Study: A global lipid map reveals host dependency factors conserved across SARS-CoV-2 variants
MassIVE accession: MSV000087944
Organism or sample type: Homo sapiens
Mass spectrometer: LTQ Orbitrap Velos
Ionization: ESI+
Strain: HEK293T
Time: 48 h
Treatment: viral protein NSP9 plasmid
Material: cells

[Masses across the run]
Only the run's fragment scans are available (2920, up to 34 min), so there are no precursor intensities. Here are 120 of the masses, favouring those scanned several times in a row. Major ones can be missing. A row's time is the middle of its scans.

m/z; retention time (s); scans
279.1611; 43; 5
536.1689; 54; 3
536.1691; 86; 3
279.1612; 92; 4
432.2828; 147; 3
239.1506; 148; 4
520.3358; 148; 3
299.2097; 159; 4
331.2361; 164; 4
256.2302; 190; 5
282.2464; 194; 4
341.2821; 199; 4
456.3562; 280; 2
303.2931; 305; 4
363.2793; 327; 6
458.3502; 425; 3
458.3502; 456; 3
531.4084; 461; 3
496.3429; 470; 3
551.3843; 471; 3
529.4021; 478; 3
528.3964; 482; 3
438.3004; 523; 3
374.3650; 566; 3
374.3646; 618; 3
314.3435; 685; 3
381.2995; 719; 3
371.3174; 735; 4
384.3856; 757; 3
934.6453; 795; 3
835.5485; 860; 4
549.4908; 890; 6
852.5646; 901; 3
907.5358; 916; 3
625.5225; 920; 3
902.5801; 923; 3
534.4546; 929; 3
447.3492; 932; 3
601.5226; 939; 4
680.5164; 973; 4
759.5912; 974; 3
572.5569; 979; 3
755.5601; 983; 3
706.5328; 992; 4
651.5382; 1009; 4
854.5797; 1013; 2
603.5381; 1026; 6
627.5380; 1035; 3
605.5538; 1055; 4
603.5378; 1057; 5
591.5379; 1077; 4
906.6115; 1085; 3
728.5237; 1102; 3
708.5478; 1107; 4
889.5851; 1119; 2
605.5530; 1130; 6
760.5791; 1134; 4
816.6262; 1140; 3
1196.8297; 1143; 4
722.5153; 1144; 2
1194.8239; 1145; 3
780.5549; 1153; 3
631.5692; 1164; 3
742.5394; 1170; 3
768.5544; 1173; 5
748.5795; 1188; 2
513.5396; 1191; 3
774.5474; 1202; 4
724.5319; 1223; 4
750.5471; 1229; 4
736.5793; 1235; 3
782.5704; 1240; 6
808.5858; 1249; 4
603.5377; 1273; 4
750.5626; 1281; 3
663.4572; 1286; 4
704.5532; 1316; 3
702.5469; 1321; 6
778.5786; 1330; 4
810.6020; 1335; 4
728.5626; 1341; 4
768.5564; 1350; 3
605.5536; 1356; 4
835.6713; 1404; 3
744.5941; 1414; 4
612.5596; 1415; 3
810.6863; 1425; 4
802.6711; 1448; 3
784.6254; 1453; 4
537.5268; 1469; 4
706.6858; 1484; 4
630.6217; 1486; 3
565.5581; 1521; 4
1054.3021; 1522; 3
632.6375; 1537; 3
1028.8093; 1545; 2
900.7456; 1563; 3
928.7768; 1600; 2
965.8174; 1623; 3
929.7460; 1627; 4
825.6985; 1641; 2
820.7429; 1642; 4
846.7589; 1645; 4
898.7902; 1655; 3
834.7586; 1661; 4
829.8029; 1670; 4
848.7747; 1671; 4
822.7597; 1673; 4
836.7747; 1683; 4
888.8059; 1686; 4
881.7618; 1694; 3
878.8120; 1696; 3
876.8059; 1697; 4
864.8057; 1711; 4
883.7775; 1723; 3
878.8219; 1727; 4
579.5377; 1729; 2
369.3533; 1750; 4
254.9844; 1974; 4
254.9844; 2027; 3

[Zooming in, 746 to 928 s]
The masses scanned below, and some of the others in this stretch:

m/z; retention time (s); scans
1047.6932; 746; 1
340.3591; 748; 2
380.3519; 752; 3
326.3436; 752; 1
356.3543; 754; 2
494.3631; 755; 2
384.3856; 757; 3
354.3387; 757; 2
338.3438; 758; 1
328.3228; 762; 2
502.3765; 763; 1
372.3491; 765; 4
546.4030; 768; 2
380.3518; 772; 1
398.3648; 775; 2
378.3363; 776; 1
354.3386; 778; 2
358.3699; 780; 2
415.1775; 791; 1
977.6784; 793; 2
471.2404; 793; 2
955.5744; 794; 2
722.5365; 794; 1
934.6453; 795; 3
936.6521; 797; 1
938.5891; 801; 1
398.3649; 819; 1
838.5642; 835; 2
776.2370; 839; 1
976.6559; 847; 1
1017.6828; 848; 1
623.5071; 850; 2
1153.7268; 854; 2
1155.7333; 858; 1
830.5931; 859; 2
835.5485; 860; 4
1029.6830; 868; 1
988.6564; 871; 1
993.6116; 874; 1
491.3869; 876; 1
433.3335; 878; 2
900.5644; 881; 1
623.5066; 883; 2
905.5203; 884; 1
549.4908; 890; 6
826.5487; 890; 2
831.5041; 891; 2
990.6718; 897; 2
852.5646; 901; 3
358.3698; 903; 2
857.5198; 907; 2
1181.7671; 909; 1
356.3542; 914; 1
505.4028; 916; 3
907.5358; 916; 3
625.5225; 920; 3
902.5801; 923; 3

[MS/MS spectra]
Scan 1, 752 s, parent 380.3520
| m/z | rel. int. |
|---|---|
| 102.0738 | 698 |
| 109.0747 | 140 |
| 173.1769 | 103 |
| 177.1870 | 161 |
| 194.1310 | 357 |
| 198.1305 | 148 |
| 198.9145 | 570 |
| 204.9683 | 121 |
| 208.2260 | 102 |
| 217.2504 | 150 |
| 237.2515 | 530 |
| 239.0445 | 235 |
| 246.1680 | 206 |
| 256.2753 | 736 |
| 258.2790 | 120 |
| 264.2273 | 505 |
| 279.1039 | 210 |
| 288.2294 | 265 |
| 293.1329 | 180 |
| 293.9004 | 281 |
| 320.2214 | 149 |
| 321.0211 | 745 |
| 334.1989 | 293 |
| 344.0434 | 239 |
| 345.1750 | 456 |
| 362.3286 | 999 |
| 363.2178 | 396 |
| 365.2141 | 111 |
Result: Tentative composition C22H47NNaO2+. Another ion of the same compound would help confirm this. Much of the strong signal is not assigned to this ion.

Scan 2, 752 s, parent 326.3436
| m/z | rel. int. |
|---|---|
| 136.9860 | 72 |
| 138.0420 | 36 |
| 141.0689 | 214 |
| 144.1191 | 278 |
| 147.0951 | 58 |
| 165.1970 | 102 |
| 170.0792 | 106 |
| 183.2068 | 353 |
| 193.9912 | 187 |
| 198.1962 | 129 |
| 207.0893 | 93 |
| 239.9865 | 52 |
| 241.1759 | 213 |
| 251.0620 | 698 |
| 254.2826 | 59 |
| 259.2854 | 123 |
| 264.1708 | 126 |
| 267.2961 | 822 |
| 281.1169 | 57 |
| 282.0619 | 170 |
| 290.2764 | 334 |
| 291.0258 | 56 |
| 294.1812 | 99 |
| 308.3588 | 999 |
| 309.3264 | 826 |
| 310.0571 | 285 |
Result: Tentative composition C21H44NO+. This scan alone may not settle the call. Much of the strong signal is not assigned to this ion.

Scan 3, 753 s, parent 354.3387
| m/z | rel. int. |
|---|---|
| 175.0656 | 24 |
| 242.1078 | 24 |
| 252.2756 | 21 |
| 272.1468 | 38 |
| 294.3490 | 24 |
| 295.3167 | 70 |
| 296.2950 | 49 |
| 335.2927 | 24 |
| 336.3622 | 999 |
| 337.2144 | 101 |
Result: Tentative composition C22H44NO2+. Much of the strong signal is not assigned to this ion.

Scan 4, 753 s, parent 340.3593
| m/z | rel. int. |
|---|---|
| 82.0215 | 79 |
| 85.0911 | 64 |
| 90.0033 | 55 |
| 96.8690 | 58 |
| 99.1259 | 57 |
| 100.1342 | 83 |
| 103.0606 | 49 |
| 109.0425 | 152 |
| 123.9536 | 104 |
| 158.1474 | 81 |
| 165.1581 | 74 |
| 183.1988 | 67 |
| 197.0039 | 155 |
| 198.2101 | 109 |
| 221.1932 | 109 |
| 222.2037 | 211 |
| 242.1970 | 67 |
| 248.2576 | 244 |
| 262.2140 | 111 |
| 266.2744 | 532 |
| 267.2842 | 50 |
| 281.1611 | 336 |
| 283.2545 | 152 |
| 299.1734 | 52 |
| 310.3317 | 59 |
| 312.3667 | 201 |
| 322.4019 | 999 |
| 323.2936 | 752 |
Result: Tentative composition C22H46NO+. This scan alone may not settle the call. Much of the strong signal is not assigned to this ion.

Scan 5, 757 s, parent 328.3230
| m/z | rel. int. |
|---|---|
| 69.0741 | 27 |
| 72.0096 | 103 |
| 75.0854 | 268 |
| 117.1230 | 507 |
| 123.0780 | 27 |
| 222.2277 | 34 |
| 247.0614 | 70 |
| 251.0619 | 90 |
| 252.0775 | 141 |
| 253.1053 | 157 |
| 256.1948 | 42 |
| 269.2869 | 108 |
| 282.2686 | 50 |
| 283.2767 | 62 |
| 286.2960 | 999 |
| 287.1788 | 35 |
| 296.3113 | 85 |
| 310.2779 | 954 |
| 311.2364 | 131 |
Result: Tentative composition C20H42NO2+. Much of the strong signal is not assigned to this ion.

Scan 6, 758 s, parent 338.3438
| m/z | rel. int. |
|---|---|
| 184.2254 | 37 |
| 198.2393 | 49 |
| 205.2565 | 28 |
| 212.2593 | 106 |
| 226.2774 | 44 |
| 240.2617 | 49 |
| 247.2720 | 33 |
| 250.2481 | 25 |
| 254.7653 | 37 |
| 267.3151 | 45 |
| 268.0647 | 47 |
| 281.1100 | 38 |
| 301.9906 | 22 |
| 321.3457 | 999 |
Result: Tentative composition C22H44NO+. This scan alone may not settle the call. Much of the strong signal is not assigned to this ion.

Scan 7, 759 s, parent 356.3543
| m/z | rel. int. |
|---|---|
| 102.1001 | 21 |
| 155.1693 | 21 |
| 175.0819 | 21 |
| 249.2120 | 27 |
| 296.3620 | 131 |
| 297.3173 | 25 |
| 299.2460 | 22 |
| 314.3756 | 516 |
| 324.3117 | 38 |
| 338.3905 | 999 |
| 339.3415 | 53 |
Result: Tentative composition C22H46NO2+. Much of the strong signal is not assigned to this ion.

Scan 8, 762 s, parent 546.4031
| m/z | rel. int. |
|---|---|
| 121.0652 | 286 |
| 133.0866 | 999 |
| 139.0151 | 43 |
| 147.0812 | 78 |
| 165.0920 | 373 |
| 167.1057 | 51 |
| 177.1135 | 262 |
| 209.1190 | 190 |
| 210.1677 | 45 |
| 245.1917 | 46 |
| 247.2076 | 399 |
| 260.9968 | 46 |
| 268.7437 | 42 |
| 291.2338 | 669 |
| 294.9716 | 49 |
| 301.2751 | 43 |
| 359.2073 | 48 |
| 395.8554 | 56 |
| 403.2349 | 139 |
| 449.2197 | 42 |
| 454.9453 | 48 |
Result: Tentatively CCCCCCCCCc1ccc(OCCOCCOCCOCCOCCOCCOCCO)cc1 or a related isomer (C29H52O8, [M+NH4]+). (p = 0.51).
Candidates for C29H52O8 [M+NH4]+, with the chance of each: CCCCCCCCCc1ccc(OCCOCCOCCOCCOCCOCCOCCO)cc1 0.21; CCCCCCC(C)(C)c1ccc(OCCOCCOCCOCCOCCOCCOCCO)cc1 0.17; other 0.62
Assigned peaks: 121.0652: C8H9O+; 147.0812: C10H11O+; 165.0920: C10H13O2+; 209.1190: C12H17O3+; 245.1917: C17H25O+; 247.2076: C17H27O+; 291.2338: C19H31O2+; 301.2751: C18H37O3+; 359.2073: C18H31O7+; 403.2349: C20H35O8+

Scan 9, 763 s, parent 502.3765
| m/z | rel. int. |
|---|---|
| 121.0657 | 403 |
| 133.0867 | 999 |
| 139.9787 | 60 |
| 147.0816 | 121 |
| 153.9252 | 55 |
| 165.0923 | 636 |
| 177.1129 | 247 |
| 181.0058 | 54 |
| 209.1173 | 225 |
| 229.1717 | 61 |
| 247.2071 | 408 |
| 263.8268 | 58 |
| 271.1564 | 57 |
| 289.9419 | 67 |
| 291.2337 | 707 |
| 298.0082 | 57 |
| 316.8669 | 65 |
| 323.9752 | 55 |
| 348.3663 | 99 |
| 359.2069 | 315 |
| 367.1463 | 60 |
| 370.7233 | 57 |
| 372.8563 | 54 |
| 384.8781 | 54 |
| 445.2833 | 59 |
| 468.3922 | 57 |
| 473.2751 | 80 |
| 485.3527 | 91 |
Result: Tentatively CCCCCCCCCc1ccc(OCCOCCOCCOCCOCCOCCO)cc1 or a related isomer (C27H48O7, [M+NH4]+). (p = 0.51).
Candidates for C27H48O7 [M+NH4]+, with the chance of each: CCCCCCCCCc1ccc(OCCOCCOCCOCCOCCOCCO)cc1 0.37; CCCCCCC(C)(C)c1ccc(OCCOCCOCCOCCOCCOCCO)cc1 0.29; CCC(C)CCC(CC)c1ccc(OCCOCCOCCOCCOCCOCCO)cc1 0.04; other 0.30
Assigned peaks: 121.0657: C8H9O+; 147.0816: C10H11O+; 165.0923: C10H13O2+; 247.2071: C17H27O+; 271.1564: C14H23O5+

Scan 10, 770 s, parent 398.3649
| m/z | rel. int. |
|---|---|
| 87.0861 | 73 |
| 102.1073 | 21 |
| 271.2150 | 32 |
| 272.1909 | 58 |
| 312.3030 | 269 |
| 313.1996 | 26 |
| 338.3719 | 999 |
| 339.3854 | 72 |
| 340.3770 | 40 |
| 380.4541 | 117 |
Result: Tentative composition C24H48NO3+. This scan alone may not settle the call. Much of the strong signal is not assigned to this ion.

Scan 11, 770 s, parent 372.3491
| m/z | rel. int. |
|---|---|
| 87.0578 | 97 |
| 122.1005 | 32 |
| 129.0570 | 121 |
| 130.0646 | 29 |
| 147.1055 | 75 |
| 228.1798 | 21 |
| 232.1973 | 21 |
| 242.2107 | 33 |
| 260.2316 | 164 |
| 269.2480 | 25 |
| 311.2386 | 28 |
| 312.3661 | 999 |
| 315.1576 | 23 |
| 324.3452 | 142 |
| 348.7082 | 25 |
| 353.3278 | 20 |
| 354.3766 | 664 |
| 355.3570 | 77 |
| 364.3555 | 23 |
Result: Tentative composition C22H46NO3+. Much of the strong signal is not assigned to this ion.

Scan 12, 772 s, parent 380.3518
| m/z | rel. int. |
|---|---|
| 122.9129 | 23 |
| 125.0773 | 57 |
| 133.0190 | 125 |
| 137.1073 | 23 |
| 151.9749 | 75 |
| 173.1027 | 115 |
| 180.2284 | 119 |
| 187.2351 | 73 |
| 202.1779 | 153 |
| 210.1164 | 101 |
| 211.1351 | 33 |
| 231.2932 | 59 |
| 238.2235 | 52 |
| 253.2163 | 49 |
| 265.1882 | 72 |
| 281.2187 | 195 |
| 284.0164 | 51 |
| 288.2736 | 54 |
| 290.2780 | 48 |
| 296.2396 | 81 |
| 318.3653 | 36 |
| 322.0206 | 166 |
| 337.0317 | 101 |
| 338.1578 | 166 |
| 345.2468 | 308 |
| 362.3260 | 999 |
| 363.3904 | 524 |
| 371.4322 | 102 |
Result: Composition C22H47NNaO2+; not identified further. Another ion of the same compound would help confirm this. Much of the strong signal is not assigned to this ion.

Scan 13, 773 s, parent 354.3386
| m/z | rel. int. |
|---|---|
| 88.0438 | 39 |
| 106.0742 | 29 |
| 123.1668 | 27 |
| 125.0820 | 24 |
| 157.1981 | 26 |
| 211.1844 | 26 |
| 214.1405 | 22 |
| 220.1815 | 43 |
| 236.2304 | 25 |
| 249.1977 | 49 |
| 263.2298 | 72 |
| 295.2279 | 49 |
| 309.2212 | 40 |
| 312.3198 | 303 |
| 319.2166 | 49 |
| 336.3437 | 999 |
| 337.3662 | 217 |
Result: Composition C22H44NO2+; not identified further. This scan alone may not settle the call. Much of the strong signal is not assigned to this ion.

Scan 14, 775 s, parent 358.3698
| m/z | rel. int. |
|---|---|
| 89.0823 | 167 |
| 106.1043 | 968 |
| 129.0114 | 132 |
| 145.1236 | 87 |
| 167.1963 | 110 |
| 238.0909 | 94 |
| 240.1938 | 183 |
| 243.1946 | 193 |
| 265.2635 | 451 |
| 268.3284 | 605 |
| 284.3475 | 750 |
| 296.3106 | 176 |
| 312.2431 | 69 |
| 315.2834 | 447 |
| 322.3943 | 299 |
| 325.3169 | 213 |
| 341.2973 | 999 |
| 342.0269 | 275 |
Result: Composition C22H48NO2+; not identified further.

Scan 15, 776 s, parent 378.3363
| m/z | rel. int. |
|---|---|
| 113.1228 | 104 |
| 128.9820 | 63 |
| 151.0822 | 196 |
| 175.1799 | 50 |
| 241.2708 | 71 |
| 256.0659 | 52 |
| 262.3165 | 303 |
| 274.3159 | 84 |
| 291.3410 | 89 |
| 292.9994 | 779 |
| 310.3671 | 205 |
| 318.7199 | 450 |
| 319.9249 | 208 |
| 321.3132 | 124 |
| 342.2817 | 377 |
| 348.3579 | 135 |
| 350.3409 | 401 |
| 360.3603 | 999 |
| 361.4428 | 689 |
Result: Tentative composition C22H45NNaO2+. Another ion of the same compound would help confirm this. Much of the strong signal is not assigned to this ion.

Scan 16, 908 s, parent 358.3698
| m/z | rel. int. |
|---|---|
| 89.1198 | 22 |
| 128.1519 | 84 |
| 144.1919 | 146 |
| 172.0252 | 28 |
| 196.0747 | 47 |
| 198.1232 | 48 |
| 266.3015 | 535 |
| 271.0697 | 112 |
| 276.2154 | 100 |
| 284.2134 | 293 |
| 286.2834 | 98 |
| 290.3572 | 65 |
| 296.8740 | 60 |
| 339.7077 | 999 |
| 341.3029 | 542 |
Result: Tentative composition C22H48NO2+.

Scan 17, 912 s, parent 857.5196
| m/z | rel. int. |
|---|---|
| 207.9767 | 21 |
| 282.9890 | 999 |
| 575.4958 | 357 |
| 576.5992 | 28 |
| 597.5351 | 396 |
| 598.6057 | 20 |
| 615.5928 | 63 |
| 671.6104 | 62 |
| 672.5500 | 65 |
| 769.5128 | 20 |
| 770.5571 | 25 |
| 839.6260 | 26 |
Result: Tentative composition C43H79NaO13P+. This scan alone may not settle the call.

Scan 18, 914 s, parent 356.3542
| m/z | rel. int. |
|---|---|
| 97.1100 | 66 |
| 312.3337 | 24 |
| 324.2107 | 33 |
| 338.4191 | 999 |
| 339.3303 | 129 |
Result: Composition C22H46NO2+; not identified further. Much of the strong signal is not assigned to this ion.

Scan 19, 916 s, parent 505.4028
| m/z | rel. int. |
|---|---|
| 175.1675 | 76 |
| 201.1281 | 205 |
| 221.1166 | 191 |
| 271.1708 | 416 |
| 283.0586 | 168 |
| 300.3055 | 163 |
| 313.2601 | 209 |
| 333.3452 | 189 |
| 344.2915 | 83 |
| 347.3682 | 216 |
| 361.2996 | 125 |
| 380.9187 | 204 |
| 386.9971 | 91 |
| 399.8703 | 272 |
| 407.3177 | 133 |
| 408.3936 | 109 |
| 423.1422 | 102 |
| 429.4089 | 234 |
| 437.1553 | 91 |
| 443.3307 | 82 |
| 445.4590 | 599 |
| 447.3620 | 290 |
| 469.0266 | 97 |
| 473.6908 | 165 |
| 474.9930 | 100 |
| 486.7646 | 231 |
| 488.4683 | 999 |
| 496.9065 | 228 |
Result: Tentative composition C30H53N2O4+. This scan alone may not settle the call. Much of the strong signal is not assigned to this ion.

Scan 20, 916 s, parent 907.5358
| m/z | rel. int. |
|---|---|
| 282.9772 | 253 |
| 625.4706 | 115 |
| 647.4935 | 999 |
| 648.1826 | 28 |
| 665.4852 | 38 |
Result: Ion C47H81NaO13P+, likely [M+Na]+ of C47H81O13P; structure open. This scan alone may not settle the call. (p = 0.91).
Assigned peaks: 647.4935: C39H67O7+

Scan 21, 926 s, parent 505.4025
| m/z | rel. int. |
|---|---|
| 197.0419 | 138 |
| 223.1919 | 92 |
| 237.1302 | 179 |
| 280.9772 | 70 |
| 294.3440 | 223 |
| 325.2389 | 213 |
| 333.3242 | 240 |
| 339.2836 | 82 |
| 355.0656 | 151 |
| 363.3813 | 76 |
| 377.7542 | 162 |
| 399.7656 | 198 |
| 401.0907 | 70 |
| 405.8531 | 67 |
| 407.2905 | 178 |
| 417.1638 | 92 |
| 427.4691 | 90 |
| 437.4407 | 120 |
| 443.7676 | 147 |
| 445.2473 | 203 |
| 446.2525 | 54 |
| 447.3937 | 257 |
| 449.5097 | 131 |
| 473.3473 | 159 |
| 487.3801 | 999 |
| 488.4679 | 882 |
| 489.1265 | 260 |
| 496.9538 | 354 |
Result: Tentative composition C30H53N2O4+. This scan alone may not settle the call. Much of the strong signal is not assigned to this ion.

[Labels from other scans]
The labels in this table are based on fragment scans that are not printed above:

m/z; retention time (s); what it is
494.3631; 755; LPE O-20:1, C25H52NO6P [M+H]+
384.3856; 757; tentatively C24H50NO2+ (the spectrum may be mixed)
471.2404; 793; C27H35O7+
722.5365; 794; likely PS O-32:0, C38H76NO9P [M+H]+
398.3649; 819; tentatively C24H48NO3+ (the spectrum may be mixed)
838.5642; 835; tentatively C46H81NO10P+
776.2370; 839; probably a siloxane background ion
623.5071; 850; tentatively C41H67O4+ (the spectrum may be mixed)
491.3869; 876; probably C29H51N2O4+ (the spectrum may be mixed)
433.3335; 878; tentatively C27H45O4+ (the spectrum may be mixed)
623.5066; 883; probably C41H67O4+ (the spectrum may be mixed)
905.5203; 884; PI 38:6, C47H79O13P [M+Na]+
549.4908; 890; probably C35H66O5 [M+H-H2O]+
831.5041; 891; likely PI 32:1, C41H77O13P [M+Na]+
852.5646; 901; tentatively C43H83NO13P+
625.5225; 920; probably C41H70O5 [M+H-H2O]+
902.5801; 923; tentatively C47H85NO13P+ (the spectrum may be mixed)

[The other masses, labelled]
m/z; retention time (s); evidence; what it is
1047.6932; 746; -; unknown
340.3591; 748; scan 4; tentatively C22H46NO+ (the spectrum may be mixed)
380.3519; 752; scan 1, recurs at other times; tentatively C22H47NNaO2+ (the spectrum may be mixed) (perhaps background, or a peak's tail)
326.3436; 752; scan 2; tentatively C21H44NO+ (the spectrum may be mixed)
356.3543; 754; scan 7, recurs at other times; tentatively C22H46NO2+ (the spectrum may be mixed) (perhaps background, or a peak's tail)
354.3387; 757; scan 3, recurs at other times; tentatively C22H44NO2+ (the spectrum may be mixed) (perhaps background, or a peak's tail)
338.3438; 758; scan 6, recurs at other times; tentatively C22H44NO+ (the spectrum may be mixed) (perhaps background, or a peak's tail)
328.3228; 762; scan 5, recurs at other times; tentatively C20H42NO2+ (the spectrum may be mixed) (perhaps background, or a peak's tail)
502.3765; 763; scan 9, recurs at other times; tentatively CCCCCCCCCc1ccc(OCCOCCOCCOCCOCCOCCO)cc1 or an isomer, C27H48O7 [M+NH4]+, usually a lab contaminant (perhaps background, or a peak's tail)
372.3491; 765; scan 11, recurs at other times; tentatively C22H46NO3+ (the spectrum may be mixed) (perhaps background, or a peak's tail)
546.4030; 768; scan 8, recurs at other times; tentatively CCCCCCCCCc1ccc(OCCOCCOCCOCCOCCOCCOCCO)cc1 or an isomer, C29H52O8 [M+NH4]+, usually a lab contaminant (perhaps background, or a peak's tail)
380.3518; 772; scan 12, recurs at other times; probably C22H47NNaO2+ (the spectrum may be mixed) (perhaps background, or a peak's tail)
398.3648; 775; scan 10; tentatively C24H48NO3+ (the spectrum may be mixed)
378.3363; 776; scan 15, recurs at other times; tentatively C22H45NNaO2+ (the spectrum may be mixed) (perhaps background, or a peak's tail)
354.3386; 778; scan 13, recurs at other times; probably C22H44NO2+ (the spectrum may be mixed) (perhaps background, or a peak's tail)
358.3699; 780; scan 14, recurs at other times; probably C22H48NO2+ (perhaps background, or a peak's tail)
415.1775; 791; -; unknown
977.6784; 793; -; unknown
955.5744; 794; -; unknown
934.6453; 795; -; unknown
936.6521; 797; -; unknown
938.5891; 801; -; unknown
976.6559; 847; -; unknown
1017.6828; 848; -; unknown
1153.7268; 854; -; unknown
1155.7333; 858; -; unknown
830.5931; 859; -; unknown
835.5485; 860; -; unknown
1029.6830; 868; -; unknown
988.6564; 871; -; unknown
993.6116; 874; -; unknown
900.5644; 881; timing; probably [M+NH4]+ of the molecule that gives 905.5203 (PI 38:6)
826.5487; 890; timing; probably [M+NH4]+ of the molecule that gives 831.5041 (likely PI 32:1)
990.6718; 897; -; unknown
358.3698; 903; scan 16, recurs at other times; tentatively C22H48NO2+ (perhaps background, or a peak's tail)
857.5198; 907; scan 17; tentatively C43H79NaO13P+
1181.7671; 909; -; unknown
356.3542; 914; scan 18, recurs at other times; probably C22H46NO2+ (the spectrum may be mixed) (perhaps background, or a peak's tail)
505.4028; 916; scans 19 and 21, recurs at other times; tentatively C30H53N2O4+ (the spectrum may be mixed) (perhaps background, or a peak's tail)
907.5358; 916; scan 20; probably C47H81O13P [M+Na]+

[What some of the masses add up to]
- At 884 s, 2 masses probably come from one molecule, PI 38:6 (C47H79O13P): 905.5203 [M+Na]+ and 900.5644 [M+NH4]+.
- At 891 s, 2 masses probably come from one molecule, likely PI 32:1 (C41H77O13P): 831.5041 [M+Na]+ and 826.5487 [M+NH4]+.